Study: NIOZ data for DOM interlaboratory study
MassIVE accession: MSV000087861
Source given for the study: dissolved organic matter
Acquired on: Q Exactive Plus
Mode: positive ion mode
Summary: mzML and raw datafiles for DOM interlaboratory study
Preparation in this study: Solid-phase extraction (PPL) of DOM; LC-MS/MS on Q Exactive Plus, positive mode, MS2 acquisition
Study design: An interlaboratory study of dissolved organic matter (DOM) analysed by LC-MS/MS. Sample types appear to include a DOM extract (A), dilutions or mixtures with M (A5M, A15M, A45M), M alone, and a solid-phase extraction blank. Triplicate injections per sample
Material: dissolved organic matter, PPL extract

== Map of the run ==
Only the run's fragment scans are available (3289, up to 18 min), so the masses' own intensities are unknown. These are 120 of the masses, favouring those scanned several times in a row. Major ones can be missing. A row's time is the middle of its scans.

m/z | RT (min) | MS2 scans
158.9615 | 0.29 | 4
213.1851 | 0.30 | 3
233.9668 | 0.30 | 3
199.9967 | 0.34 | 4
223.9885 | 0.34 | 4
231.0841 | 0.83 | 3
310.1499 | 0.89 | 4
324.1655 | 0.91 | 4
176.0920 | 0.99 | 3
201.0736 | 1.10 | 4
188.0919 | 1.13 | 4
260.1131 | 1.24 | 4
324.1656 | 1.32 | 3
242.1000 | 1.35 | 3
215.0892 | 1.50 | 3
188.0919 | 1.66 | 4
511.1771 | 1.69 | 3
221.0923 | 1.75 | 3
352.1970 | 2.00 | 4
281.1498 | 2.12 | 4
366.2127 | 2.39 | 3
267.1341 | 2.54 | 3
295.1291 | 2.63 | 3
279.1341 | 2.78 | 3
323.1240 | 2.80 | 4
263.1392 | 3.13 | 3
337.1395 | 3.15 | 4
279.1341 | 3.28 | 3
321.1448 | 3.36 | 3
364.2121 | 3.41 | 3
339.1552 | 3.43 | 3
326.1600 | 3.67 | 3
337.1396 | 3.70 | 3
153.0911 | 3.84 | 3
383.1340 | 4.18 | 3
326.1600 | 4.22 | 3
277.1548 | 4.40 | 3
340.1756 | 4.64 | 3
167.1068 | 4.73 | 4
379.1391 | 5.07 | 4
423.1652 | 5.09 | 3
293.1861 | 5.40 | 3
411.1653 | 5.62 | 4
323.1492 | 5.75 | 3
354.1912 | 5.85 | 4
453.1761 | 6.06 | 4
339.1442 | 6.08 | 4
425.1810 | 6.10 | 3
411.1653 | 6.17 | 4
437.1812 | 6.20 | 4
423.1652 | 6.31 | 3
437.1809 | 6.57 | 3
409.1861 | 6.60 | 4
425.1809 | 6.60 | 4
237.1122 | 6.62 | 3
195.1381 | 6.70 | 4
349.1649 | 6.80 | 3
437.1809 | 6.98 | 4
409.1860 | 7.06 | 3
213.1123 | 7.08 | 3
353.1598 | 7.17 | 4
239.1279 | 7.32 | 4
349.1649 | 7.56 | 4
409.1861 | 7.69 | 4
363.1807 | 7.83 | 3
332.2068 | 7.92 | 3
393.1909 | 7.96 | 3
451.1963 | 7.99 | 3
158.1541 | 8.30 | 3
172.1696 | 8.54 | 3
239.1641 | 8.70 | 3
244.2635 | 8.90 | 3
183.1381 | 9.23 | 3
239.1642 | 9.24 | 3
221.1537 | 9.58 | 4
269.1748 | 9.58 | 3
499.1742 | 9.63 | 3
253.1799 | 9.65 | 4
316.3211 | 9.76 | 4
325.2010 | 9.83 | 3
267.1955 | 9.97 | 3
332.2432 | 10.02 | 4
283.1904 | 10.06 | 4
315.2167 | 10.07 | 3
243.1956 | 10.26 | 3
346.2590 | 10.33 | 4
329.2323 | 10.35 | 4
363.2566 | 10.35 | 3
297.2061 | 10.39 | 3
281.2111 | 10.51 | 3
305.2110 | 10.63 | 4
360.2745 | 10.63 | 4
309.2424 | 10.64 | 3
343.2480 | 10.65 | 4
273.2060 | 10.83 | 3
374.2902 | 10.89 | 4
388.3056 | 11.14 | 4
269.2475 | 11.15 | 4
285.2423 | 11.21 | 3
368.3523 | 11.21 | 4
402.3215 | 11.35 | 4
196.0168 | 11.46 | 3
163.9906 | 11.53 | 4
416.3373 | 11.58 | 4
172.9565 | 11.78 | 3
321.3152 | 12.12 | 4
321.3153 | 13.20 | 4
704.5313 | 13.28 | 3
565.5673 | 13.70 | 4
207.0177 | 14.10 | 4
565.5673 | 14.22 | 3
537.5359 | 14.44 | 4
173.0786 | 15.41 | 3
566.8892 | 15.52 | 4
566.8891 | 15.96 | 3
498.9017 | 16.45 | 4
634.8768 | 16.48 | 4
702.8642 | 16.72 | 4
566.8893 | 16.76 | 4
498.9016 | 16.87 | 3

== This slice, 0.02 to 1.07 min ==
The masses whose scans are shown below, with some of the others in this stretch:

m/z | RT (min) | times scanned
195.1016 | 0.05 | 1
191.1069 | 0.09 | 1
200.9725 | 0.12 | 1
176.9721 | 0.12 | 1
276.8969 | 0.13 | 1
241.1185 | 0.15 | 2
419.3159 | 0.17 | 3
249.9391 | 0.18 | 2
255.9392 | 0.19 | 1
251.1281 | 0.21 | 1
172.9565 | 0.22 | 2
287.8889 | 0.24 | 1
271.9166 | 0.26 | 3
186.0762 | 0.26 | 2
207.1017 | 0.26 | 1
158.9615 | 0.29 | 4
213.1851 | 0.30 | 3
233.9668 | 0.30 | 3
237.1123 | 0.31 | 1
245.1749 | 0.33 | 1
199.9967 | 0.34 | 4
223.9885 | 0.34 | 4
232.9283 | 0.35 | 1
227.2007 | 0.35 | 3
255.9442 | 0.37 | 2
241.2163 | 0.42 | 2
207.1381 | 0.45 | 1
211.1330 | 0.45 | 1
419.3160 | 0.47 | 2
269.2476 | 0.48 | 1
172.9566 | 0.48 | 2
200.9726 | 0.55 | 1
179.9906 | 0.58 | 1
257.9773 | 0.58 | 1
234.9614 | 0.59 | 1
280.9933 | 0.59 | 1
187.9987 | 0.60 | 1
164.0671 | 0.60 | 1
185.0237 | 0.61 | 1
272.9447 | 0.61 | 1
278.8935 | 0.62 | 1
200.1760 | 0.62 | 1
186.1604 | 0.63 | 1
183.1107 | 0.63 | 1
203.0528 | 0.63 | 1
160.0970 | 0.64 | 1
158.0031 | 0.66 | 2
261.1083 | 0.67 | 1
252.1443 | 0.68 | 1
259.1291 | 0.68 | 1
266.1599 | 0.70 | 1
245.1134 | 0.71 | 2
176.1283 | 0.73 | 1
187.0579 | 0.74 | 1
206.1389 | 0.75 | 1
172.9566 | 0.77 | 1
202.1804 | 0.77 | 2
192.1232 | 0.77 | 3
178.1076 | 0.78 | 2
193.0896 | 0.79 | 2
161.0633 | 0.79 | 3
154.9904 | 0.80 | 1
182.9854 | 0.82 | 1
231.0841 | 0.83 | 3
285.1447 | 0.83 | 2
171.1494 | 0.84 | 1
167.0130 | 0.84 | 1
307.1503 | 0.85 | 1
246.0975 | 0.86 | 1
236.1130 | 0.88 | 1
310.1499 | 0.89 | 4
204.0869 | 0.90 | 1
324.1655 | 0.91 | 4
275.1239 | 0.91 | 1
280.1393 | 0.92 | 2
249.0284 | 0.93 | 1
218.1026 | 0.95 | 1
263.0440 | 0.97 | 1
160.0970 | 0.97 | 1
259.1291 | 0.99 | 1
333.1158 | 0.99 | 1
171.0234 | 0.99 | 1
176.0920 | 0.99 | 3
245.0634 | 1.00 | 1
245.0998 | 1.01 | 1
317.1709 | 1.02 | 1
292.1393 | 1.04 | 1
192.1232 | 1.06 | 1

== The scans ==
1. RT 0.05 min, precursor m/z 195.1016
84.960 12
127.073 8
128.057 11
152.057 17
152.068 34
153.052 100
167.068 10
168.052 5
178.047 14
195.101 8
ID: Ion formula probably C11H15O3+.

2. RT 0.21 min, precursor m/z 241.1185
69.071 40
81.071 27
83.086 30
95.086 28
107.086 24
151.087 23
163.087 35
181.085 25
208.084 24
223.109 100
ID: Ion formula probably C11H17N2O4+. (p = 0.65).
Fragment ions: m/z 69.071 C5H9+ (loss of C6H8N2O4) | m/z 81.071 C6H9+ (loss of C5H8N2O4) | m/z 83.086 C6H11+ (loss of C5H6N2O4) | m/z 95.086 C7H11+ (loss of C4H6N2O4) | m/z 107.086 C8H11+ (loss of C3H6N2O4) | m/z 151.087 C8H11N2O+ (loss of C3H6O3) | m/z 163.087 C9H11N2O+ (loss of C2H6O3) | m/z 208.084 C10H12N2O3+• | m/z 223.109 C11H15N2O3+ (loss of H2O)

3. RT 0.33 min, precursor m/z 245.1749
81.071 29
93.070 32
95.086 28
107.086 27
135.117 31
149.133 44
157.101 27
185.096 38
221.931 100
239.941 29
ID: C13H25O4+; most likely C13H24O4 as [M+H]+. No structure assigned. (p = 0.79).
Fragment ions: m/z 81.071 C6H9+ (loss of C7H16O4) | m/z 93.070 C7H9+ | m/z 95.086 C7H11+ (loss of C6H14O4) | m/z 107.086 C8H11+ | m/z 135.117 C10H15+ | m/z 149.133 C11H17+ | m/z 157.101 C12H13+
Ranked candidates for C13H24O4 [M+H]+: 12-methoxy-12-oxododecanoic acid, COC(=O)CCCCCCCCCCC(=O)O (12%) | Brassylic acid, O=C(O)CCCCCCCCCCCC(=O)O (10%) | other (78%)

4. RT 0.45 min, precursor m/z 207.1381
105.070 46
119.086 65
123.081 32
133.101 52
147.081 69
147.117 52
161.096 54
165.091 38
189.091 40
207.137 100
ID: C13H19O2+; most likely C13H18O2 as [M+H]+. No structure assigned. (p = 0.75).
Fragment ions: m/z 105.070 C8H9+ (loss of C5H10O2) | m/z 119.086 C9H11+ (loss of C4H8O2) | m/z 123.081 C8H11O+ (loss of C5H8O) | m/z 133.101 C10H13+ (loss of C3H6O2) | m/z 147.081 C10H11O+ (loss of C3H8O) | m/z 147.117 C11H15+ (loss of C2H4O2) | m/z 161.096 C11H13O+ (loss of C2H6O) | m/z 165.091 C10H13O2+ (loss of C3H6) | m/z 207.137 C13H19O2+ precursor
Ranked candidates for C13H18O2 [M+H]+: 4-Oxo-b-ionone, CC(=O)C=CC1=C(C)C(=O)CCC1(C)C (7%) | CC1=CCC2(O1)C(C)=CC(=O)CC2(C)C (6%) | 3,5,5-trimethyl-4-[(E)-3-oxobut-1-enyl]cyclohex-3-en-1-one, CC(=O)C=CC1=C(C)CC(=O)CC1(C)C (5%) | other (82%)

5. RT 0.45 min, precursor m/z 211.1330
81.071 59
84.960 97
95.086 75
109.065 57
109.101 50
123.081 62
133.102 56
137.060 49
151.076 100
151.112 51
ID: C12H19O3+; most likely C12H18O3 as [M+H]+. No structure assigned. (p = 0.75).
Fragment ions: m/z 81.071 C6H9+ (loss of C6H10O3) | m/z 95.086 C7H11+ (loss of C5H8O3) | m/z 109.065 C7H9O+ (loss of C5H10O2) | m/z 109.101 C8H13+ (loss of C4H6O3) | m/z 123.081 C8H11O+ (loss of C4H8O2) | m/z 133.102 C10H13+ (loss of C2H6O3) | m/z 137.060 C8H9O2+ (loss of C4H10O) | m/z 151.076 C9H11O2+ (loss of C3H8O) | m/z 151.112 C10H15O+ (loss of C2H4O2)

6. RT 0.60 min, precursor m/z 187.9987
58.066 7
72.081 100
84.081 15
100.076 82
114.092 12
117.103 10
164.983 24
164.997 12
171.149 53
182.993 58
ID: Formula: undetermined. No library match.

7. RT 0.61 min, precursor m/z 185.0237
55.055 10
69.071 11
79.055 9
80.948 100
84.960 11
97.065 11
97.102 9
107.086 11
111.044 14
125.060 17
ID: By mass alone: 111.044 C6H7O2+. Formula: undetermined. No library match.

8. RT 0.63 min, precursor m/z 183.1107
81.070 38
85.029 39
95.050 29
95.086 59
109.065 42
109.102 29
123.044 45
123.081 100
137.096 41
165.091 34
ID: Formula: undetermined. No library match.

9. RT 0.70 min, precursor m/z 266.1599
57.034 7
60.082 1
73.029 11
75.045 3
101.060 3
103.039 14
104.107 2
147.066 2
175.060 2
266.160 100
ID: C11H24NO6+; most likely C11H24NO6 as [M]+. No structure assigned. A better scan would help confirm this. (p = 0.73).
Fragment ions: m/z 57.034 C3H5O+ | m/z 60.082 C3H10N+ | m/z 73.029 C3H5O2+ (loss of C8H19NO4) | m/z 75.045 C3H7O2+ (loss of C8H17NO4) | m/z 101.060 C5H9O2+ (loss of C6H15NO4) | m/z 103.039 C4H7O3+ (loss of C7H17NO3) | m/z 104.107 C5H14NO+ (loss of C6H10O5) | m/z 147.066 C6H11O4+ (loss of C5H13NO2) | m/z 266.160 C11H24NO6+ precursor
Ranked candidates for C11H24NO6 [M]+: C[N+](C)(C)CCOC1OC(CO)C(O)C(O)C1O (29%) | C[N+](C)(C)CCOCC1OC(O)C(O)C(O)C1O (3%) | other (68%)

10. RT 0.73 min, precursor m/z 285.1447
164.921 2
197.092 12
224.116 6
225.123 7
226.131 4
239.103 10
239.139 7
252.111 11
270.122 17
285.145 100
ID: [M+H]+ of C13H20N2O5, probably Palythene, CC=CNC1=C(OC)C(=NCC(=O)O)CC(O)(CO)C1. (p = 0.76). Likely class: Carboxylic acids and derivatives.
Fragment ions: m/z 197.092 C9H13N2O3+ (loss of C4H8O2) | m/z 224.116 C11H16N2O3+• | m/z 225.123 C11H17N2O3+ from *N=C1CC(O)(CO)CC(NC=CC)=C1OC | m/z 239.103 C11H15N2O4+ (loss of C2H6O) | m/z 239.139 C12H19N2O3+ (loss of CH2O2) | m/z 252.111 C12H16N2O4+• | m/z 270.122 C12H18N2O5+• | m/z 285.145 C13H21N2O5+ precursor
Ranked candidates for C13H20N2O5 [M+H]+: Palythene, CC=CNC1=C(OC)C(=NCC(=O)O)CC(O)(CO)C1 (76%) | other (24%)

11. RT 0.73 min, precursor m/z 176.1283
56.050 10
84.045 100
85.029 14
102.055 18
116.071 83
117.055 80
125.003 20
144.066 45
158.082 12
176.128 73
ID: C8H18NO3+; most likely C8H17NO3 as [M+H]+. No structure assigned. (p = 0.87).
Fragment ions: m/z 56.050 C3H6N+ (loss of C5H12O3) | m/z 84.045 C4H6NO+ | m/z 85.029 C4H5O2+ | m/z 102.055 C4H8NO2+ (loss of C4H10O) | m/z 116.071 C5H10NO2+ (loss of C3H8O) | m/z 117.055 C5H9O3+ (loss of C3H9N) | m/z 176.128 C8H18NO3+ precursor

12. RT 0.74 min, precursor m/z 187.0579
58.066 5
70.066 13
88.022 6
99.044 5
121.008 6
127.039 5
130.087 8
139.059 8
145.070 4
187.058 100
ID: Formula: undetermined. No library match.

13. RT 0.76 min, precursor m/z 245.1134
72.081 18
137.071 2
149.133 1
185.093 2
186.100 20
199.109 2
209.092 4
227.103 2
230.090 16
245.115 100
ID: [M+H]+ of C10H16N2O5, probably palythine, COC1C(=N)CC(O)(CO)CC1=NCC(=O)O. (p = 0.83). Likely class: Carboxylic acids and derivatives.
Fragment ions: m/z 72.081 C4H10N+ (loss of C6H7NO5) | m/z 137.071 C7H9N2O+ (loss of C3H8O4) | m/z 185.093 C8H13N2O3+ from *N=C1CC(O)(CO)CC(=N)C1OC | m/z 199.109 C9H15N2O3+ (loss of CH2O2) | m/z 209.092 C10H13N2O3+ (loss of 2 H2O) | m/z 227.103 C10H15N2O4+ (loss of H2O) | m/z 230.090 C9H14N2O5+• | m/z 245.115 C10H17N2O5+ precursor
Ranked candidates for C10H16N2O5 [M+H]+: palythine, COC1C(=N)CC(O)(CO)CC1=NCC(=O)O (83%) | other (17%)

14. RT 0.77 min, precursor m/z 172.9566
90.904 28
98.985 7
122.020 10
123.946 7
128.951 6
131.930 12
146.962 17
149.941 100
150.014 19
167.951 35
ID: Reads as inorganic or metal-containing ion. (p = 0.80)

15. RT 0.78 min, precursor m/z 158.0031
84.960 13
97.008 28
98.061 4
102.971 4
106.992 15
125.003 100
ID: Likely calcium adduct ion: CaC6H4N3+. (p = 0.67)

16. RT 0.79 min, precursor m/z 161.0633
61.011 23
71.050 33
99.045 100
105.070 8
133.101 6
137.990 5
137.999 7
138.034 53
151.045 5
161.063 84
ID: Ion formula probably C7H13O2S+. This ion alone may not settle the call. (p = 0.84).
Fragment ions: m/z 61.011 C2H5S+ (loss of C5H8O2) | m/z 71.050 C4H7O+ (loss of C3H6OS) | m/z 99.045 C5H7O2+ (loss of C2H6S) | m/z 161.063 C7H13O2S+ precursor

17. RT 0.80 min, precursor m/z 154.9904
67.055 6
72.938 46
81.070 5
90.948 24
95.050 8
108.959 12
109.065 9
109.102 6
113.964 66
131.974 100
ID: Reads as inorganic or metal-containing ion. (p = 0.80)

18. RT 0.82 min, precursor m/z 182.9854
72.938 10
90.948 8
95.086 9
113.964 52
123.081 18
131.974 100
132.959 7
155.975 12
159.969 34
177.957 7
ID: Likely iron adduct ion: FeC5H7N2O2+. A better scan would help confirm this. (p = 0.89)

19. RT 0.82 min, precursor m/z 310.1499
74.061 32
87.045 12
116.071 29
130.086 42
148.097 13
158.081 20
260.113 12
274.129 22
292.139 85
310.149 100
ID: C12H24NO8+; most likely C12H23NO8 as [M+H]+. No structure assigned. (p = 0.98).
Fragment ions: m/z 74.061 C3H8NO+ | m/z 87.045 C4H7O2+ | m/z 116.071 C5H10NO2+ (loss of C7H14O6) | m/z 130.086 C6H12NO2+ (loss of C6H12O6) | m/z 148.097 C6H14NO3+ (loss of C6H10O5) | m/z 158.081 C7H12NO3+ (loss of C5H12O5) | m/z 260.113 C11H18NO6+ | m/z 274.129 C12H20NO6+ (loss of 2 H2O) | m/z 310.149 C12H24NO8+ precursor

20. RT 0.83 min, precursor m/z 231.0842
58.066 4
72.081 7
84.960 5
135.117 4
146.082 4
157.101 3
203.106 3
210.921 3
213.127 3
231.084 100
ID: Ion formula probably C8H16NaO6+. The call may need more than this one scan.

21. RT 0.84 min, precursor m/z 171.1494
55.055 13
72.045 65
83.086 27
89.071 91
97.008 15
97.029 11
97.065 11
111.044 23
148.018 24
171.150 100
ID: C9H19N2O+; most likely C9H18N2O as [M+H]+. No structure assigned. (p = 0.86).
Fragment ions: m/z 55.055 C4H7+ (loss of C5H12N2O) | m/z 72.045 C3H6NO+ (loss of C6H13N) | m/z 83.086 C6H11+ (loss of C3H8N2O) | m/z 89.071 C3H9N2O+ (loss of C6H10) | m/z 97.065 C6H9O+ (loss of C3H10N2) | m/z 171.150 C9H19N2O+ precursor
Ranked candidates for C9H18N2O [M+H]+: 3-Cyclohexyl-1,1-dimethylurea, CN(C)C(=O)NC1CCCCC1 (33%) | other (67%)

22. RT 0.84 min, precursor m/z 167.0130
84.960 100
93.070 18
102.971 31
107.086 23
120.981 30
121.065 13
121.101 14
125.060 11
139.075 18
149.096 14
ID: Reads as inorganic or metal-containing ion. A better scan would help confirm this. (p = 0.78)

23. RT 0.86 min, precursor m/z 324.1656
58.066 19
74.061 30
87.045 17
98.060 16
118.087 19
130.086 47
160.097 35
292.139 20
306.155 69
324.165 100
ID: C13H26NO8+; most likely C13H25NO8 as [M+H]+. No structure assigned. (p = 0.85).
Fragment ions: m/z 58.066 C3H8N+ | m/z 74.061 C3H8NO+ | m/z 87.045 C4H7O2+ | m/z 98.060 C5H8NO+ | m/z 118.087 C5H12NO2+ | m/z 130.086 C6H12NO2+ (loss of C7H14O6) | m/z 160.097 C7H14NO3+ (loss of C6H12O5) | m/z 324.165 C13H26NO8+ precursor

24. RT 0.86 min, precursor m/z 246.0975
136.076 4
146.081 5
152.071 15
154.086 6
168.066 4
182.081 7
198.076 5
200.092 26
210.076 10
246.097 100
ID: Tentatively Mycosporine glycine, COC1=C(NCC(=O)O)CC(O)(CO)CC1=O (C10H15NO6, [M+H]+). (p = 0.53). Likely class: Carboxylic acids and derivatives.
Fragment ions: m/z 136.076 C8H10NO+ (loss of C2H6O5) | m/z 146.081 C6H12NO3+ (loss of C4H4O3) | m/z 152.071 C8H10NO2+ (loss of C2H6O4) | m/z 154.086 C8H12NO2+ (loss of C2H4O4) | m/z 168.066 C8H10NO3+ (loss of C2H6O3) | m/z 182.081 C9H12NO3+ (loss of CH2O2 + H2O) | m/z 198.076 C9H12NO4+ (loss of CH4O2) | m/z 200.092 C9H14NO4+ (loss of CH2O2) | m/z 210.076 C10H12NO4+ (loss of 2 H2O) | m/z 246.097 C10H16NO6+ precursor
Ranked candidates for C10H15NO6 [M+H]+: Mycosporine glycine, COC1=C(NCC(=O)O)CC(O)(CO)CC1=O (53%) | other (47%)

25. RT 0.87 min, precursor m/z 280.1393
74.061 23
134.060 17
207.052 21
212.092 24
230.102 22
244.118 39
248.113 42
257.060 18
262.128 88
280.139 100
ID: C11H22NO7+; most likely C11H21NO7 as [M+H]+. No structure assigned. (p = 0.84).
Fragment ions: m/z 74.061 C3H8NO+ | m/z 134.060 C8H8NO+ | m/z 212.092 C10H14NO4+ | m/z 230.102 C10H16NO5+ | m/z 244.118 C11H18NO5+ (loss of 2 H2O) | m/z 248.113 C10H18NO6+ (loss of CH4O) | m/z 262.128 C11H20NO6+ (loss of H2O) | m/z 280.139 C11H22NO7+ precursor

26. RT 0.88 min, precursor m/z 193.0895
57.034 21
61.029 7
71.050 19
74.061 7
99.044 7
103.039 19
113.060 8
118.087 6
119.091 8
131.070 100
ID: C8H17O3S+; most likely C8H17O3S as [M]+. No structure assigned. (p = 0.85).
Fragment ions: m/z 57.034 C3H5O+ (loss of C5H12O2S) | m/z 61.029 C2H5O2+ (loss of C6H12OS) | m/z 71.050 C4H7O+ (loss of C4H10O2S) | m/z 99.044 C5H7O2+ | m/z 103.039 C4H7O3+ (loss of C4H10S) | m/z 113.060 C6H9O2+ | m/z 131.070 C6H11O3+ (loss of C2H6S)
Ranked candidates for C8H17O3S [M]+: COC(=O)CC(O)CC[S+](C)C (in silico) (19%) | other (81%)

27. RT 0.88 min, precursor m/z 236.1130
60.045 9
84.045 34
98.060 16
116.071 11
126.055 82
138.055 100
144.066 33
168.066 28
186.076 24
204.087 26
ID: Likely Methyl 2-acetamido-2-deoxy-glucopyranoside, COC1OC(CO)C(O)C(O)C1NC(C)=O or a close isomer (C9H17NO6, [M+H]+). (p = 0.77). Likely class: Organooxygen compounds.
Fragment ions: m/z 60.045 C2H6NO+ (loss of C7H12O5) | m/z 84.045 C4H6NO+ (loss of C5H12O5) | m/z 98.060 C5H8NO+ (loss of C4H10O5) | m/z 116.071 C5H10NO2+ (loss of C4H8O4) | m/z 126.055 C6H8NO2+ | m/z 138.055 C7H8NO2+ | m/z 144.066 C6H10NO3+ (loss of C3H8O3) | m/z 168.066 C8H10NO3+ | m/z 186.076 C8H12NO4+ | m/z 204.087 C8H14NO5+ (loss of CH4O)

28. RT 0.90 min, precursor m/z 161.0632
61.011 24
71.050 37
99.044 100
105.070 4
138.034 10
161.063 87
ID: Ion formula probably C7H13O2S+. (p = 0.84).
Fragment ions: m/z 61.011 C2H5S+ (loss of C5H8O2) | m/z 71.050 C4H7O+ (loss of C3H6OS) | m/z 99.044 C5H7O2+ (loss of C2H6S) | m/z 161.063 C7H13O2S+ precursor
Ranked candidates for C7H13O2S [M]+: [(E)-4-methoxy-4-oxobut-2-enyl]-dimethylsulfanium, COC(=O)C=CC[S+](C)C (10%) | C=C(C[S+](C)C)C(=O)OC (in silico) (5%) | CC(=O)C(=O)CC[S+](C)C (in silico) (4%) | other (81%)

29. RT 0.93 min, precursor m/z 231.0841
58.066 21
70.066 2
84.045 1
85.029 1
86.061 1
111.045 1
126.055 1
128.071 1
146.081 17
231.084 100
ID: Ion formula probably C8H16NaO6+.

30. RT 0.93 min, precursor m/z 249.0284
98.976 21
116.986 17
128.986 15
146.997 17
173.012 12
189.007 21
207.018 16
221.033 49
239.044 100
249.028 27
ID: Likely calcium adduct ion: CaC7H13O7+. (p = 0.84)

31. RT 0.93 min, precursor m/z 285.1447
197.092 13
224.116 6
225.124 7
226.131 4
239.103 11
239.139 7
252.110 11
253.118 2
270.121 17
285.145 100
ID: [M+H]+ of C13H20N2O5, probably Palythene, CC=CNC1=C(OC)C(=NCC(=O)O)CC(O)(CO)C1. (p = 0.76). Likely class: Carboxylic acids and derivatives.
Fragment ions: m/z 197.092 C9H13N2O3+ (loss of C4H8O2) | m/z 224.116 C11H16N2O3+• | m/z 225.124 C11H17N2O3+ from *N=C1CC(O)(CO)CC(NC=CC)=C1OC | m/z 226.131 C11H18N2O3+• | m/z 239.103 C11H15N2O4+ (loss of C2H6O) | m/z 239.139 C12H19N2O3+ (loss of CH2O2) | m/z 252.110 C12H16N2O4+• | m/z 253.118 C12H17N2O4+ (loss of CH4O) | m/z 270.121 C12H18N2O5+• | m/z 285.145 C13H21N2O5+ precursor
Ranked candidates for C13H20N2O5 [M+H]+: Palythene, CC=CNC1=C(OC)C(=NCC(=O)O)CC(O)(CO)C1 (76%) | other (24%)

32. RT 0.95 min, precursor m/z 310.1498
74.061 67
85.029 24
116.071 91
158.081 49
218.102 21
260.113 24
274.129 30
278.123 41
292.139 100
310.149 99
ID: C12H24NO8+; most likely C12H23NO8 as [M+H]+. No structure assigned. (p = 0.96).
Fragment ions: m/z 74.061 C3H8NO+ | m/z 85.029 C4H5O2+ | m/z 116.071 C5H10NO2+ (loss of C7H14O6) | m/z 158.081 C7H12NO3+ (loss of C5H12O5) | m/z 218.102 C9H16NO5+ (loss of C3H8O3) | m/z 260.113 C11H18NO6+ | m/z 274.129 C12H20NO6+ (loss of 2 H2O) | m/z 278.123 C11H20NO7+ (loss of CH4O) | m/z 310.149 C12H24NO8+ precursor

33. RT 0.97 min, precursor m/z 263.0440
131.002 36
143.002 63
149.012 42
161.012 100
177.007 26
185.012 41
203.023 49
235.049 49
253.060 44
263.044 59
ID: Reads as metal adduct ion. (p = 0.86)

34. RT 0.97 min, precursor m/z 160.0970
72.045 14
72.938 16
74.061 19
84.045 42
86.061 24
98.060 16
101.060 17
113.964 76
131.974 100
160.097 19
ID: The ion is C7H14NO3+. Some main peaks are unassigned, so the spectrum may be mixed.

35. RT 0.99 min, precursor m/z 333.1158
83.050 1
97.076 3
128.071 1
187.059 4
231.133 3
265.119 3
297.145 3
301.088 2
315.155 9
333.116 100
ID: Losses from the precursor: C6H10O4 to 187.059. By mass alone: 128.071 C6H10NO2+, 97.076 C5H9N2+, 83.050 C5H7O+. Formula: undetermined. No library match.

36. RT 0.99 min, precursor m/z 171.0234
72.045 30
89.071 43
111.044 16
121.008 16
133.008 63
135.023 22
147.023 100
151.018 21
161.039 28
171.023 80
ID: Losses from the precursor: HF to 151.018. By mass alone: 111.044 C6H7O2+, 72.045 C3H6NO+. Formula: undetermined. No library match.

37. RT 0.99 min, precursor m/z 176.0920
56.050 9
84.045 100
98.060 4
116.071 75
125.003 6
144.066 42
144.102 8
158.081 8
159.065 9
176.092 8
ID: Tentatively dimethyl 2-aminopentanedioate, COC(=O)CCC(N)C(=O)OC (C7H13NO4, [M+H]+). (p = 0.70). Likely class: Carboxylic acids and derivatives.
Fragment ions: m/z 56.050 C3H6N+ (loss of C4H8O4) | m/z 84.045 C4H6NO+ (loss of C3H8O3) | m/z 116.071 C5H10NO2+ (loss of C2H4O2) | m/z 144.066 C6H10NO3+ (loss of CH4O) | m/z 158.081 C7H12NO3+ (loss of H2O) | m/z 159.065 C7H11O4+ (loss of NH3) | m/z 176.092 C7H14NO4+ precursor
Ranked candidates for C7H13NO4 [M+H]+: dimethyl 2-aminopentanedioate, COC(=O)CCC(N)C(=O)OC (70%) | other (30%)

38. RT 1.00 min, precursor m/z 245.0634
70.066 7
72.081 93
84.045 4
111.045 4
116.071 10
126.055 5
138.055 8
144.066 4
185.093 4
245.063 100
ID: By mass alone: 138.055 C7H8NO2+, 126.055 C6H8NO2+. Formula: undetermined. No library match.

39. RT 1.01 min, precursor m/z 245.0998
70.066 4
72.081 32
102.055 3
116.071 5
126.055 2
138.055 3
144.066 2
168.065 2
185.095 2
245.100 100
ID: By mass alone: 138.055 C7H8NO2+, 126.055 C6H8NO2+, 116.071 C5H10NO2+, 102.055 C4H8NO2+, 72.081 C4H10N+. Formula: undetermined. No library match.

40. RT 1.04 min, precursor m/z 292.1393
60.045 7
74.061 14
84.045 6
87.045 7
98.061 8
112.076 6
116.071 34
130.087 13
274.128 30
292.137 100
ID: Losses from the precursor: H2O to 274.128, C6H10O5 to 130.087, C6H12O6 to 112.076. By mass alone: 130.087 C6H12NO2+, 116.071 C5H10NO2+, 112.076 C6H10NO+, 98.061 C5H8NO+, 87.045 C4H7O2+, 84.045 C4H6NO+, 74.061 C3H8NO+. Formula: undetermined. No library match.

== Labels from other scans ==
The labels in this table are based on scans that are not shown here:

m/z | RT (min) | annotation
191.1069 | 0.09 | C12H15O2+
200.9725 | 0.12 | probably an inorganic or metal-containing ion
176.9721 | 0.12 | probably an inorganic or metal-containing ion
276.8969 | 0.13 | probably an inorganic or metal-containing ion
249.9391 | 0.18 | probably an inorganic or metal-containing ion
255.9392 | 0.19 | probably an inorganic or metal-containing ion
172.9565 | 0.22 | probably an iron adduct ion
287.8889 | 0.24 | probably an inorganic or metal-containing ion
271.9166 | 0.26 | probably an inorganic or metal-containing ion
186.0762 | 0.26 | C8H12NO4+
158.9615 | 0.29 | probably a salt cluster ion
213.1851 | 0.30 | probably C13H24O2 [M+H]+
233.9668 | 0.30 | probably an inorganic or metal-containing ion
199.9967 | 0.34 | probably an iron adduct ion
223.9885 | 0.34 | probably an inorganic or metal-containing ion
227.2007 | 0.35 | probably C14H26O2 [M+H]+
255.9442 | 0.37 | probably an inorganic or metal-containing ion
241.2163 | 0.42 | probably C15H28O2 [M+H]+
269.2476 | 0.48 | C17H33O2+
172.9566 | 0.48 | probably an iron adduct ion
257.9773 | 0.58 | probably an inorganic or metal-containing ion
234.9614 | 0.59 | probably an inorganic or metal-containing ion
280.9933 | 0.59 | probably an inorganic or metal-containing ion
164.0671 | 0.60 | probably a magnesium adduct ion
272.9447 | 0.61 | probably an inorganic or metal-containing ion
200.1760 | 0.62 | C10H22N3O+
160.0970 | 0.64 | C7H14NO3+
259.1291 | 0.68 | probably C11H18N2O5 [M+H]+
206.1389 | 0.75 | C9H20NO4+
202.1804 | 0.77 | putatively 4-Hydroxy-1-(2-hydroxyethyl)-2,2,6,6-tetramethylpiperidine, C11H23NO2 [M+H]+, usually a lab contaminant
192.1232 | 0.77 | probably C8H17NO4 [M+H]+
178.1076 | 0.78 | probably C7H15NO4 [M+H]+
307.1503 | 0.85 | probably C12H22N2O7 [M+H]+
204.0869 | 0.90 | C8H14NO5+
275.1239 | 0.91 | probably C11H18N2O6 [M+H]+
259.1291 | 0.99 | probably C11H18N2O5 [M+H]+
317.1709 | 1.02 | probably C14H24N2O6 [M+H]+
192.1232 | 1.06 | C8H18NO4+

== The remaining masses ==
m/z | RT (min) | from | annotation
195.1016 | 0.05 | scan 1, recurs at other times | tentatively C11H15O3+ (perhaps background, or a peak's tail)
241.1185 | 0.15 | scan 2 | tentatively C11H17N2O4+
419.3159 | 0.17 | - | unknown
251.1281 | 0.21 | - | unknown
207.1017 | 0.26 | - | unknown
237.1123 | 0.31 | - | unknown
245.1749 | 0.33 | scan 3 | probably C13H24O4 [M+H]+
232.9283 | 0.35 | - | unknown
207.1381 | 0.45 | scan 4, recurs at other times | probably C13H18O2 [M+H]+ (perhaps background, or a peak's tail)
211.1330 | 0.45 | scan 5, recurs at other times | probably C12H18O3 [M+H]+ (perhaps background, or a peak's tail)
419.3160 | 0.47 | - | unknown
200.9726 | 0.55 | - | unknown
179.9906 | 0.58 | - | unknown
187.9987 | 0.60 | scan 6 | unknown
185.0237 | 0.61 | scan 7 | unknown
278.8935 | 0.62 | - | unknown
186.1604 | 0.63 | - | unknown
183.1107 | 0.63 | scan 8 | unknown
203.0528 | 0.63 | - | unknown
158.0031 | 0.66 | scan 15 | probably a calcium adduct ion
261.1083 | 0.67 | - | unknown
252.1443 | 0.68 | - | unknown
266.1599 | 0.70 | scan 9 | probably C11H24NO6 [M]+
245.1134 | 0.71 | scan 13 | likely palythine, C10H16N2O5 [M+H]+
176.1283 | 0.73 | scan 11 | probably C8H17NO3 [M+H]+
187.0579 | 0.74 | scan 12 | unknown
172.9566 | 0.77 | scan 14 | probably an inorganic or metal-containing ion
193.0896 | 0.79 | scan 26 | probably C8H17O3S [M]+
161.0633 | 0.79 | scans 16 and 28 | tentatively C7H13O2S+
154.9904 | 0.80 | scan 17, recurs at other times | probably an inorganic or metal-containing ion (perhaps background, or a peak's tail)
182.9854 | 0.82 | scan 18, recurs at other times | probably an iron adduct ion (perhaps background, or a peak's tail)
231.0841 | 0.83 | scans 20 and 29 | tentatively C8H16NaO6+
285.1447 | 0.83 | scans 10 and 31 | likely Palythene, C13H20N2O5 [M+H]+
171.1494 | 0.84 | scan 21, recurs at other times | probably C9H18N2O [M+H]+ (perhaps background, or a peak's tail)
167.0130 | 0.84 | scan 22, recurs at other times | probably an inorganic or metal-containing ion (perhaps background, or a peak's tail)
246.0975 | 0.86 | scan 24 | tentatively Mycosporine glycine, C10H15NO6 [M+H]+
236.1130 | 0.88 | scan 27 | likely Methyl 2-acetamido-2-deoxy-glucopyranoside or an isomer, C9H17NO6 [M+H]+
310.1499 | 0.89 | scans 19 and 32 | probably C12H23NO8 [M+H]+
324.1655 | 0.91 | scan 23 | probably C13H25NO8 [M+H]+
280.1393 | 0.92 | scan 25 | probably C11H21NO7 [M+H]+
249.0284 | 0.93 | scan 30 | probably a calcium adduct ion
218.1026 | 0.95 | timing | probably [M+H-H2O]+ of the molecule that gives 236.1130 (likely Methyl 2-acetamido-2-deoxy-glucopyranoside or an isomer)
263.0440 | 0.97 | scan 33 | probably a metal adduct ion
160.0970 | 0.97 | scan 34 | probably C7H14NO3+ (the spectrum may be mixed)
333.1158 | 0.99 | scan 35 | unknown
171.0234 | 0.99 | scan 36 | unknown
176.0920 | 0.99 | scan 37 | tentatively dimethyl 2-aminopentanedioate, C7H13NO4 [M+H]+
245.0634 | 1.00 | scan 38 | unknown
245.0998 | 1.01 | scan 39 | unknown
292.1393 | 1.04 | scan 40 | unknown

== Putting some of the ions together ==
- At 0.88 min, 2 masses probably come from one molecule, likely Methyl 2-acetamido-2-deoxy-glucopyranoside or an isomer (C9H17NO6): 236.1130 [M+H]+ and 218.1026 [M+H-H2O]+.